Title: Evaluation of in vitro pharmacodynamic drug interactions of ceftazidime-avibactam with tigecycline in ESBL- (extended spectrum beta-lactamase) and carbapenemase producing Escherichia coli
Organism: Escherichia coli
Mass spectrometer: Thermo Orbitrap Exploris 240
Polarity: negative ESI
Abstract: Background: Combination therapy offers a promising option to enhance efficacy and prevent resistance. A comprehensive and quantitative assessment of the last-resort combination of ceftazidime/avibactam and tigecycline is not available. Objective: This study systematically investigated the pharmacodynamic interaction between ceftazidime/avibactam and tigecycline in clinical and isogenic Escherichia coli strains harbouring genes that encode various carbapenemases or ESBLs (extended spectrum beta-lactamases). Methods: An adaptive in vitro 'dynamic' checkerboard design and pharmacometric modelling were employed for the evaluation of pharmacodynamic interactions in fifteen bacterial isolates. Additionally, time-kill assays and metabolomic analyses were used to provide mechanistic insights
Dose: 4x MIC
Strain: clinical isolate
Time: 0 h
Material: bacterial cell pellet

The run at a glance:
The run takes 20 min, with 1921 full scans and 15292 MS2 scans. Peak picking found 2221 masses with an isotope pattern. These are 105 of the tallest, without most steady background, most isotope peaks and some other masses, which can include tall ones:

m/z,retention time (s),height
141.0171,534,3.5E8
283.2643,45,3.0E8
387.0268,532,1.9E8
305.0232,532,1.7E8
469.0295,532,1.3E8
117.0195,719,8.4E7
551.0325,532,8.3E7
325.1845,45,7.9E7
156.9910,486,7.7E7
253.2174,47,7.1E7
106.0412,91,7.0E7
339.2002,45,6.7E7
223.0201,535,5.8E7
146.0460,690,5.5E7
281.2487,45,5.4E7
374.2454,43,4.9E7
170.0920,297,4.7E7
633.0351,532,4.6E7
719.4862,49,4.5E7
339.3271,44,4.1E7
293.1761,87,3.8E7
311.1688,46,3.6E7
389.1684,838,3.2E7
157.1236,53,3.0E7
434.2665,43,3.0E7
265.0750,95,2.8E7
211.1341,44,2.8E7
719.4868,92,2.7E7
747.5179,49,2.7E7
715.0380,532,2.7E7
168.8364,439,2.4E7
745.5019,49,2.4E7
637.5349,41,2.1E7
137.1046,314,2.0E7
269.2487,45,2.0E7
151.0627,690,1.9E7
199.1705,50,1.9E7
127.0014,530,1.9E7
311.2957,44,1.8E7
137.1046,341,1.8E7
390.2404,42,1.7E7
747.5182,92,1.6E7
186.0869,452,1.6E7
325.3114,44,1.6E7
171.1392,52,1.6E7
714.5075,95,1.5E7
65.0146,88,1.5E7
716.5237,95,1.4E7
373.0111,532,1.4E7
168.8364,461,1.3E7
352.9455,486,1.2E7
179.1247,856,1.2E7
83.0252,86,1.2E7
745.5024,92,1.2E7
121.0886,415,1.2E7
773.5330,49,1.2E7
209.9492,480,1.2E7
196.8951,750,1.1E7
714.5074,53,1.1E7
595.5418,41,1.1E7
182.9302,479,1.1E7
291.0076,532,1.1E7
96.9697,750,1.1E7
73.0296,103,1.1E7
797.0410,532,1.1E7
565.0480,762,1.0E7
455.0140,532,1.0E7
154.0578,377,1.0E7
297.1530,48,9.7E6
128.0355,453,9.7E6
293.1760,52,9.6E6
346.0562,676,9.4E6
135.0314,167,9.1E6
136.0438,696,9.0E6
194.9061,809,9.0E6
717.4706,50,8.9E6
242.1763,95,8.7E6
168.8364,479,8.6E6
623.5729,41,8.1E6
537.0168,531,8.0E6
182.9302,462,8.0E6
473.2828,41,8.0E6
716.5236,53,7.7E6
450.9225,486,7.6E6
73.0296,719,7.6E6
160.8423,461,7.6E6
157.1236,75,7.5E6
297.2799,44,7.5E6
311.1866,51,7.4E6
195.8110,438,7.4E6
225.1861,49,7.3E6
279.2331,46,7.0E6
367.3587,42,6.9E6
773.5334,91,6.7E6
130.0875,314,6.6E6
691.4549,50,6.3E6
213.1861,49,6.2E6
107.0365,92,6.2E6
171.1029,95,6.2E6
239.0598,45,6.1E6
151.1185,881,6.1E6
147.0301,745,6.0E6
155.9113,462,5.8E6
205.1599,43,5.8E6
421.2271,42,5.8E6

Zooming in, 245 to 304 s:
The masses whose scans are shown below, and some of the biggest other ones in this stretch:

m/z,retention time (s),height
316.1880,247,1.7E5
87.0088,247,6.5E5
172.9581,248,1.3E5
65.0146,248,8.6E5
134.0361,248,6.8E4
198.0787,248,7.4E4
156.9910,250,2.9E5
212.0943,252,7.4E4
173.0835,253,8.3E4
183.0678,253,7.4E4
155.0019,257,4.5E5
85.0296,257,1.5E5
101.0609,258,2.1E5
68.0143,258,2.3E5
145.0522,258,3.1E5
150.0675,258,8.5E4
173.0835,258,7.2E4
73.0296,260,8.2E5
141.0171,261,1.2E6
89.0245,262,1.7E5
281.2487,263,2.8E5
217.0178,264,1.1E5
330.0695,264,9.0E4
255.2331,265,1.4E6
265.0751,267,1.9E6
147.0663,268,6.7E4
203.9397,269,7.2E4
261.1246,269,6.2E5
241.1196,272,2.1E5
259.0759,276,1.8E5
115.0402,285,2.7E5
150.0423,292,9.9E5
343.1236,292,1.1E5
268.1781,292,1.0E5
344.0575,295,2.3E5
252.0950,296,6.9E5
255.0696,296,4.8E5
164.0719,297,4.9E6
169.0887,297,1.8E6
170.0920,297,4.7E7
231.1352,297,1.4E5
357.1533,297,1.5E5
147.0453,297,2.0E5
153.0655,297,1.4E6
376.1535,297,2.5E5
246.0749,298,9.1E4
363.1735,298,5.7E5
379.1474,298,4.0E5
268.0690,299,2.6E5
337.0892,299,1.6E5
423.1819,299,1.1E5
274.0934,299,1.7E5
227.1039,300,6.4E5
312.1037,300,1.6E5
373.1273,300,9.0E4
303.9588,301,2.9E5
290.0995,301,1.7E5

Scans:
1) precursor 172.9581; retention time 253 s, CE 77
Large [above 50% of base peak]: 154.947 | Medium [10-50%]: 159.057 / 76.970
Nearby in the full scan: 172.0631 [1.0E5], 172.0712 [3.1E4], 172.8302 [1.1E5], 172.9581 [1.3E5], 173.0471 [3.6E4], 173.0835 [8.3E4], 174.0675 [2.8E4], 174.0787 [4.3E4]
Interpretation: The ion is C2H5O5S2-. This scan alone may not settle the call. The spectrum may be mixed.
Annotated peaks: m/z 76.970 CHO2S- loss of CH4O3S | m/z 154.947 C2H3O4S2- loss of H2O

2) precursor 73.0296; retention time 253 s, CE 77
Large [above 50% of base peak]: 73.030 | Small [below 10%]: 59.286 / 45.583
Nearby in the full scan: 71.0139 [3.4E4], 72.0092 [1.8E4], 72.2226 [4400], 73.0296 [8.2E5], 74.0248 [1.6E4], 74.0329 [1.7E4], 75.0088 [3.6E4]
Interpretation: Best ion formula, uncertain: C3H5O2-. This scan alone may not settle the call.

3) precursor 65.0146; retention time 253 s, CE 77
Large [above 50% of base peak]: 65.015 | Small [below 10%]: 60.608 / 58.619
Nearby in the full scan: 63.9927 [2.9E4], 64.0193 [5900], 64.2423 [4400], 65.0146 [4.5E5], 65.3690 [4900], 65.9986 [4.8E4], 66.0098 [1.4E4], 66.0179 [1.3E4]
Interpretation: Best ion formula, uncertain: C3HN2-. This scan alone may not settle the call.

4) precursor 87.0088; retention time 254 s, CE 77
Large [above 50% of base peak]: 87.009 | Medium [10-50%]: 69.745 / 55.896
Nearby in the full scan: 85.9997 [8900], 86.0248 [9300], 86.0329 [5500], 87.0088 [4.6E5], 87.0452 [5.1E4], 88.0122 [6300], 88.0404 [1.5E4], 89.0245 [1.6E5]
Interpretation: The ion is C3H3O3-. This scan alone may not settle the call.

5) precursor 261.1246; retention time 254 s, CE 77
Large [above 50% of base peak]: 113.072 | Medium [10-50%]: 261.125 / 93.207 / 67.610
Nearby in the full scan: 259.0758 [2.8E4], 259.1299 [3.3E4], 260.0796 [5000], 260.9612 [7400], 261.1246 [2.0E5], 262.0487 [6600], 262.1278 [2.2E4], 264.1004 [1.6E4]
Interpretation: The ion is C14H17N2O3-. This scan alone may not settle the call.
Annotated peaks: m/z 113.072 C5H9N2O- | m/z 261.125 C14H17N2O3- precursor

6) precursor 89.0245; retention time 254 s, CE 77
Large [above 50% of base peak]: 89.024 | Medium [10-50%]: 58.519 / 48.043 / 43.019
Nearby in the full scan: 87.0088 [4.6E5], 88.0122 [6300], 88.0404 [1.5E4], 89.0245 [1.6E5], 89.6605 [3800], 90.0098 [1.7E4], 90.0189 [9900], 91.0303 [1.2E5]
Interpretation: The ion is C3H5O3-. This scan alone may not settle the call.
Annotated peaks: m/z 43.019 C2H3O- loss of CH2O2 | m/z 89.024 C3H5O3- precursor

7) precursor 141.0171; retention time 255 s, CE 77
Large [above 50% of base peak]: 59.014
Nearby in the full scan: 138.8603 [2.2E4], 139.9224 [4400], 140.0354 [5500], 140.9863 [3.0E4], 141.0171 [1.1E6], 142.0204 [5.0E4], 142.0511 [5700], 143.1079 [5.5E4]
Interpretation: Best ion formula, uncertain: C4H6NaO4-. This ion alone may not settle the call.
Annotated peaks: m/z 59.014 C2H3O2- loss of C2H3NaO2

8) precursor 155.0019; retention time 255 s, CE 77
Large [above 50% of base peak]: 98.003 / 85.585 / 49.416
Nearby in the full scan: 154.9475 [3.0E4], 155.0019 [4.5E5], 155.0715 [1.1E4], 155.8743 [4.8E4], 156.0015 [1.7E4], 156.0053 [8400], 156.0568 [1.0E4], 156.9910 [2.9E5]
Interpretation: Best ion formula, uncertain: C3H7O5S-. This scan alone may not settle the call. Some main peaks are unassigned, so the spectrum may be mixed.

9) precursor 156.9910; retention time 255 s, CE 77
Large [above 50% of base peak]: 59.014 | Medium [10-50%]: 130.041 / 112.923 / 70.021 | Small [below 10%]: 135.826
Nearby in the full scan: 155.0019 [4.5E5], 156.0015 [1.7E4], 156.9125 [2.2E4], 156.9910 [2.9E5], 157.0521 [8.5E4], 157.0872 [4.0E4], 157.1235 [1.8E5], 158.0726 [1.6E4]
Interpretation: Neutral losses: H3PO4 to 59.014. The spectrum may be mixed.

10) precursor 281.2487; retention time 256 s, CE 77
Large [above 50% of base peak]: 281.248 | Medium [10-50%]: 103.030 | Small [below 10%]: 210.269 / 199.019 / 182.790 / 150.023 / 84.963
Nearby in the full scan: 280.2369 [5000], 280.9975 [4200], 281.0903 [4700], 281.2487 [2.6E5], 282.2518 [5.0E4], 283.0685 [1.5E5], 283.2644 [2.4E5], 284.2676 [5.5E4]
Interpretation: Best ion formula, uncertain: C18H33O2-.

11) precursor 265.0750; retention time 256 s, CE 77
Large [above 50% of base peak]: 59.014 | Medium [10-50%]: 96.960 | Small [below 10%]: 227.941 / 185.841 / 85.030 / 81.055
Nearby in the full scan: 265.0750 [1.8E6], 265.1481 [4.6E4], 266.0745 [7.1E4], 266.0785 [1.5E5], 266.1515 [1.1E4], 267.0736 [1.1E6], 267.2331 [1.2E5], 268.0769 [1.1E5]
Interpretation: Ion C10H17O6S-, likely [M-H]- of C10H18O6S; structure open. This scan alone may not settle the call.
Annotated peaks: m/z 59.014 C2H3O2- | m/z 85.030 C4H5O2- | m/z 96.960 HO4S-

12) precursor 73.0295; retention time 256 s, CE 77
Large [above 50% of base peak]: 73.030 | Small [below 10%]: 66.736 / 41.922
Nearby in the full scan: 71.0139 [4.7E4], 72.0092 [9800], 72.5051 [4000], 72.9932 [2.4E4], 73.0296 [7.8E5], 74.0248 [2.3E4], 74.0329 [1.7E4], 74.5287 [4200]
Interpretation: The ion is C3H5O2-. This scan alone may not settle the call.

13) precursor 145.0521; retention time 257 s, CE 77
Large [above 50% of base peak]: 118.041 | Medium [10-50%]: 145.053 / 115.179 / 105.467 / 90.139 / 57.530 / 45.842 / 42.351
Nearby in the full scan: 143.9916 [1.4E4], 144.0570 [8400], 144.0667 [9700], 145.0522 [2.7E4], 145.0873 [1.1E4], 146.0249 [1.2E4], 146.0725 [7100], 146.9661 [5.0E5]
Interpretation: The ion is C7H5N4-. This scan alone may not settle the call.
Annotated peaks: m/z 118.041 C6H4N3- loss of HCN | m/z 145.053 C7H5N4- precursor

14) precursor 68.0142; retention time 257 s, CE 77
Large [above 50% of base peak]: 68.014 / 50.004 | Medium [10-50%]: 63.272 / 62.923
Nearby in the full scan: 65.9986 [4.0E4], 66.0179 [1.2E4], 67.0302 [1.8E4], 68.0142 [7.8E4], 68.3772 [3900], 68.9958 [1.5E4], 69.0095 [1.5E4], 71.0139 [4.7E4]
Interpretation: Ion C3H2NO-, likely [M-H]- of C3H3NO; structure open.
Annotated peaks: m/z 50.004 C3N- loss of H2O | m/z 68.014 C3H2NO- precursor

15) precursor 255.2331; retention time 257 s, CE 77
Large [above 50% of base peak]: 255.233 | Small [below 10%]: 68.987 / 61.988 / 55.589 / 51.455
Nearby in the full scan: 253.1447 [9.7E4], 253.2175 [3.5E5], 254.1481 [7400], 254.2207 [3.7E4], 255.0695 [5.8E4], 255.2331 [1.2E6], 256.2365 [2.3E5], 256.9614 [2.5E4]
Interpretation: The ion is C16H31O2-. This scan alone may not settle the call.

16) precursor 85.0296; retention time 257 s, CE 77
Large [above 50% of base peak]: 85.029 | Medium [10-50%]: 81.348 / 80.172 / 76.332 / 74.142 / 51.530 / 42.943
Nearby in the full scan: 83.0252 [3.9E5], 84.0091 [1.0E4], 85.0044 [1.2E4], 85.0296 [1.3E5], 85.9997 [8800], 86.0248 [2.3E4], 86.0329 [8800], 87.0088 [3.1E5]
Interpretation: The ion is C4H5O2-. This scan alone may not settle the call. Some main peaks are unassigned, so the spectrum may be mixed.

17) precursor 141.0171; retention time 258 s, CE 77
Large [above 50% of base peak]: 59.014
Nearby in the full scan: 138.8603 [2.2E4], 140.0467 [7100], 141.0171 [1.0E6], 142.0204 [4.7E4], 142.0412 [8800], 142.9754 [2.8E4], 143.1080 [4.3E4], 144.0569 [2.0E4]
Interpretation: Best ion formula, uncertain: C4H6NaO4-. This ion alone may not settle the call.
Annotated peaks: m/z 59.014 C2H3O2- loss of C2H3NaO2

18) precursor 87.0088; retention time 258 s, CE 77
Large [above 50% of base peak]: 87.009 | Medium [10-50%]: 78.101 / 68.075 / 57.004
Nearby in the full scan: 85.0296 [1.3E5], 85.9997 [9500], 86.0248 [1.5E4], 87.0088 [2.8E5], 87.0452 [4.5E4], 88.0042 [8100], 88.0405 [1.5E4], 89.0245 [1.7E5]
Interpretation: The ion is C3H3O3-.

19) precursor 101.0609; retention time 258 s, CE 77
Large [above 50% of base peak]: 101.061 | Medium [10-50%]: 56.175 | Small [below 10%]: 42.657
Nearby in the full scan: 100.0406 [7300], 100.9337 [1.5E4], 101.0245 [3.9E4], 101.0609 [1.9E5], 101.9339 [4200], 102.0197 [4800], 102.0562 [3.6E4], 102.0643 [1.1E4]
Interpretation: Best ion formula, uncertain: C5H9O2-. This scan alone may not settle the call.

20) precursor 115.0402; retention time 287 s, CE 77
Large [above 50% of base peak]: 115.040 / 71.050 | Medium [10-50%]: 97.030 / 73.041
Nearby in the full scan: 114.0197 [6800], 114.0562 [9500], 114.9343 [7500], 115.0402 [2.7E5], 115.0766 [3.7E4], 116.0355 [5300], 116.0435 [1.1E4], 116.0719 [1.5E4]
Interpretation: Ion C5H7O3-, likely [M-H]- of C5H8O3; structure open.
Ranked candidates for C5H8O3 [M-H]-: 5-oxopentanoate, O=CCCCC(=O)O (17%) | 4-hydroxypent-3-enoic acid, CC(O)=CCC(=O)O (5%) | other (78%)
Annotated peaks: m/z 71.050 C4H7O- loss of CO2 | m/z 97.030 C5H5O2- loss of H2O | m/z 115.040 C5H7O3- precursor

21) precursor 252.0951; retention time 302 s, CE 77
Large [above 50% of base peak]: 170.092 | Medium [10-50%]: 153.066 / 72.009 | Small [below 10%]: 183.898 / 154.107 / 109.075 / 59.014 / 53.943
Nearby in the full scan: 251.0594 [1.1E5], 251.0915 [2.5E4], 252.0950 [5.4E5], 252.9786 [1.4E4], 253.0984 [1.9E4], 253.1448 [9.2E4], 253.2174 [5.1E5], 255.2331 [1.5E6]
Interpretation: No confident match or formula.

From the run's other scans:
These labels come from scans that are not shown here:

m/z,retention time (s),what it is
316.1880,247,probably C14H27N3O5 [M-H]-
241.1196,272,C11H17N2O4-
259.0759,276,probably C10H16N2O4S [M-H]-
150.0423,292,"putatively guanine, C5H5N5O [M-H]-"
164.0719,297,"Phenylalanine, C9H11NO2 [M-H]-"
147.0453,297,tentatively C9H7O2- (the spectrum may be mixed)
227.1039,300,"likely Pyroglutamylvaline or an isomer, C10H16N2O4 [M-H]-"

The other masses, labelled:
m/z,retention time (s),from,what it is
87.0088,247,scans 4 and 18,probably C3H3O3-
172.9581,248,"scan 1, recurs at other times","probably C2H5O5S2- (the spectrum may be mixed) (perhaps background, or a peak's tail)"
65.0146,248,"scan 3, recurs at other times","tentatively C3HN2- (perhaps background, or a peak's tail)"
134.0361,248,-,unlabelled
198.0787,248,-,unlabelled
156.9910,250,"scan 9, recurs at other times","unlabelled (perhaps background, or a peak's tail)"
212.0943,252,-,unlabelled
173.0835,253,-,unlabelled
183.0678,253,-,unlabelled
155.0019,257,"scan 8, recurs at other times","tentatively C3H7O5S- (the spectrum may be mixed) (perhaps background, or a peak's tail)"
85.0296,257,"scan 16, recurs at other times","probably C4H5O2- (the spectrum may be mixed) (perhaps background, or a peak's tail)"
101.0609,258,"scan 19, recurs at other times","tentatively C5H9O2- (perhaps background, or a peak's tail)"
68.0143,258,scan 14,probably C3H3NO [M-H]-
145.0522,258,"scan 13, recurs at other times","probably C7H5N4- (perhaps background, or a peak's tail)"
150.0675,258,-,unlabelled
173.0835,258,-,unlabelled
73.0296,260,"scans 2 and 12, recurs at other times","tentatively C3H5O2- (perhaps background, or a peak's tail)"
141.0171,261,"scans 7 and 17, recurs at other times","tentatively C4H6NaO4- (perhaps background, or a peak's tail)"
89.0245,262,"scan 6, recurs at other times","probably C3H5O3- (perhaps background, or a peak's tail)"
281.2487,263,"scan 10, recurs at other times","tentatively C18H33O2- (perhaps background, or a peak's tail)"
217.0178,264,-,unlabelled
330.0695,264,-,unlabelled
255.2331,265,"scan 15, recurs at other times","probably C16H31O2- (perhaps background, or a peak's tail)"
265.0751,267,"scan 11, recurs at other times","probably C10H18O6S [M-H]- (perhaps background, or a peak's tail)"
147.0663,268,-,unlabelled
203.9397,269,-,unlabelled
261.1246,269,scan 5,probably C14H17N2O3-
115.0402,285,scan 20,probably C5H8O3 [M-H]-
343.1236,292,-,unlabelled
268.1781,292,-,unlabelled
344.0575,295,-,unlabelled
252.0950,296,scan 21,unlabelled
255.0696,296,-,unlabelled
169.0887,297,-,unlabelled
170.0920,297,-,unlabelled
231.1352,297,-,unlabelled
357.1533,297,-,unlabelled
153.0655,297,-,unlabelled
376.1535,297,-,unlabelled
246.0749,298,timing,probably [M-H+CH3COONa]- of the molecule that gives 164.0719 (Phenylalanine)
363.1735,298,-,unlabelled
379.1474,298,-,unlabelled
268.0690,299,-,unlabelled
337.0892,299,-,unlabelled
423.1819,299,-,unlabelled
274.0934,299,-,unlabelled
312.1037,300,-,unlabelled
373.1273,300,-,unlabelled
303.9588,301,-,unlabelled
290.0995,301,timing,probably [M+NO3]- of the molecule that gives 227.1039 (likely Pyroglutamylvaline or an isomer)

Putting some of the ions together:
- At 297 s, 2 masses probably come from one molecule, Phenylalanine (C9H11NO2): 164.0719 [M-H]- and 246.0749 [M-H+CH3COONa]-.
- At 300 s, 2 masses probably come from one molecule, likely Pyroglutamylvaline or an isomer (C10H16N2O4): 227.1039 [M-H]- and 290.0995 [M+NO3]-.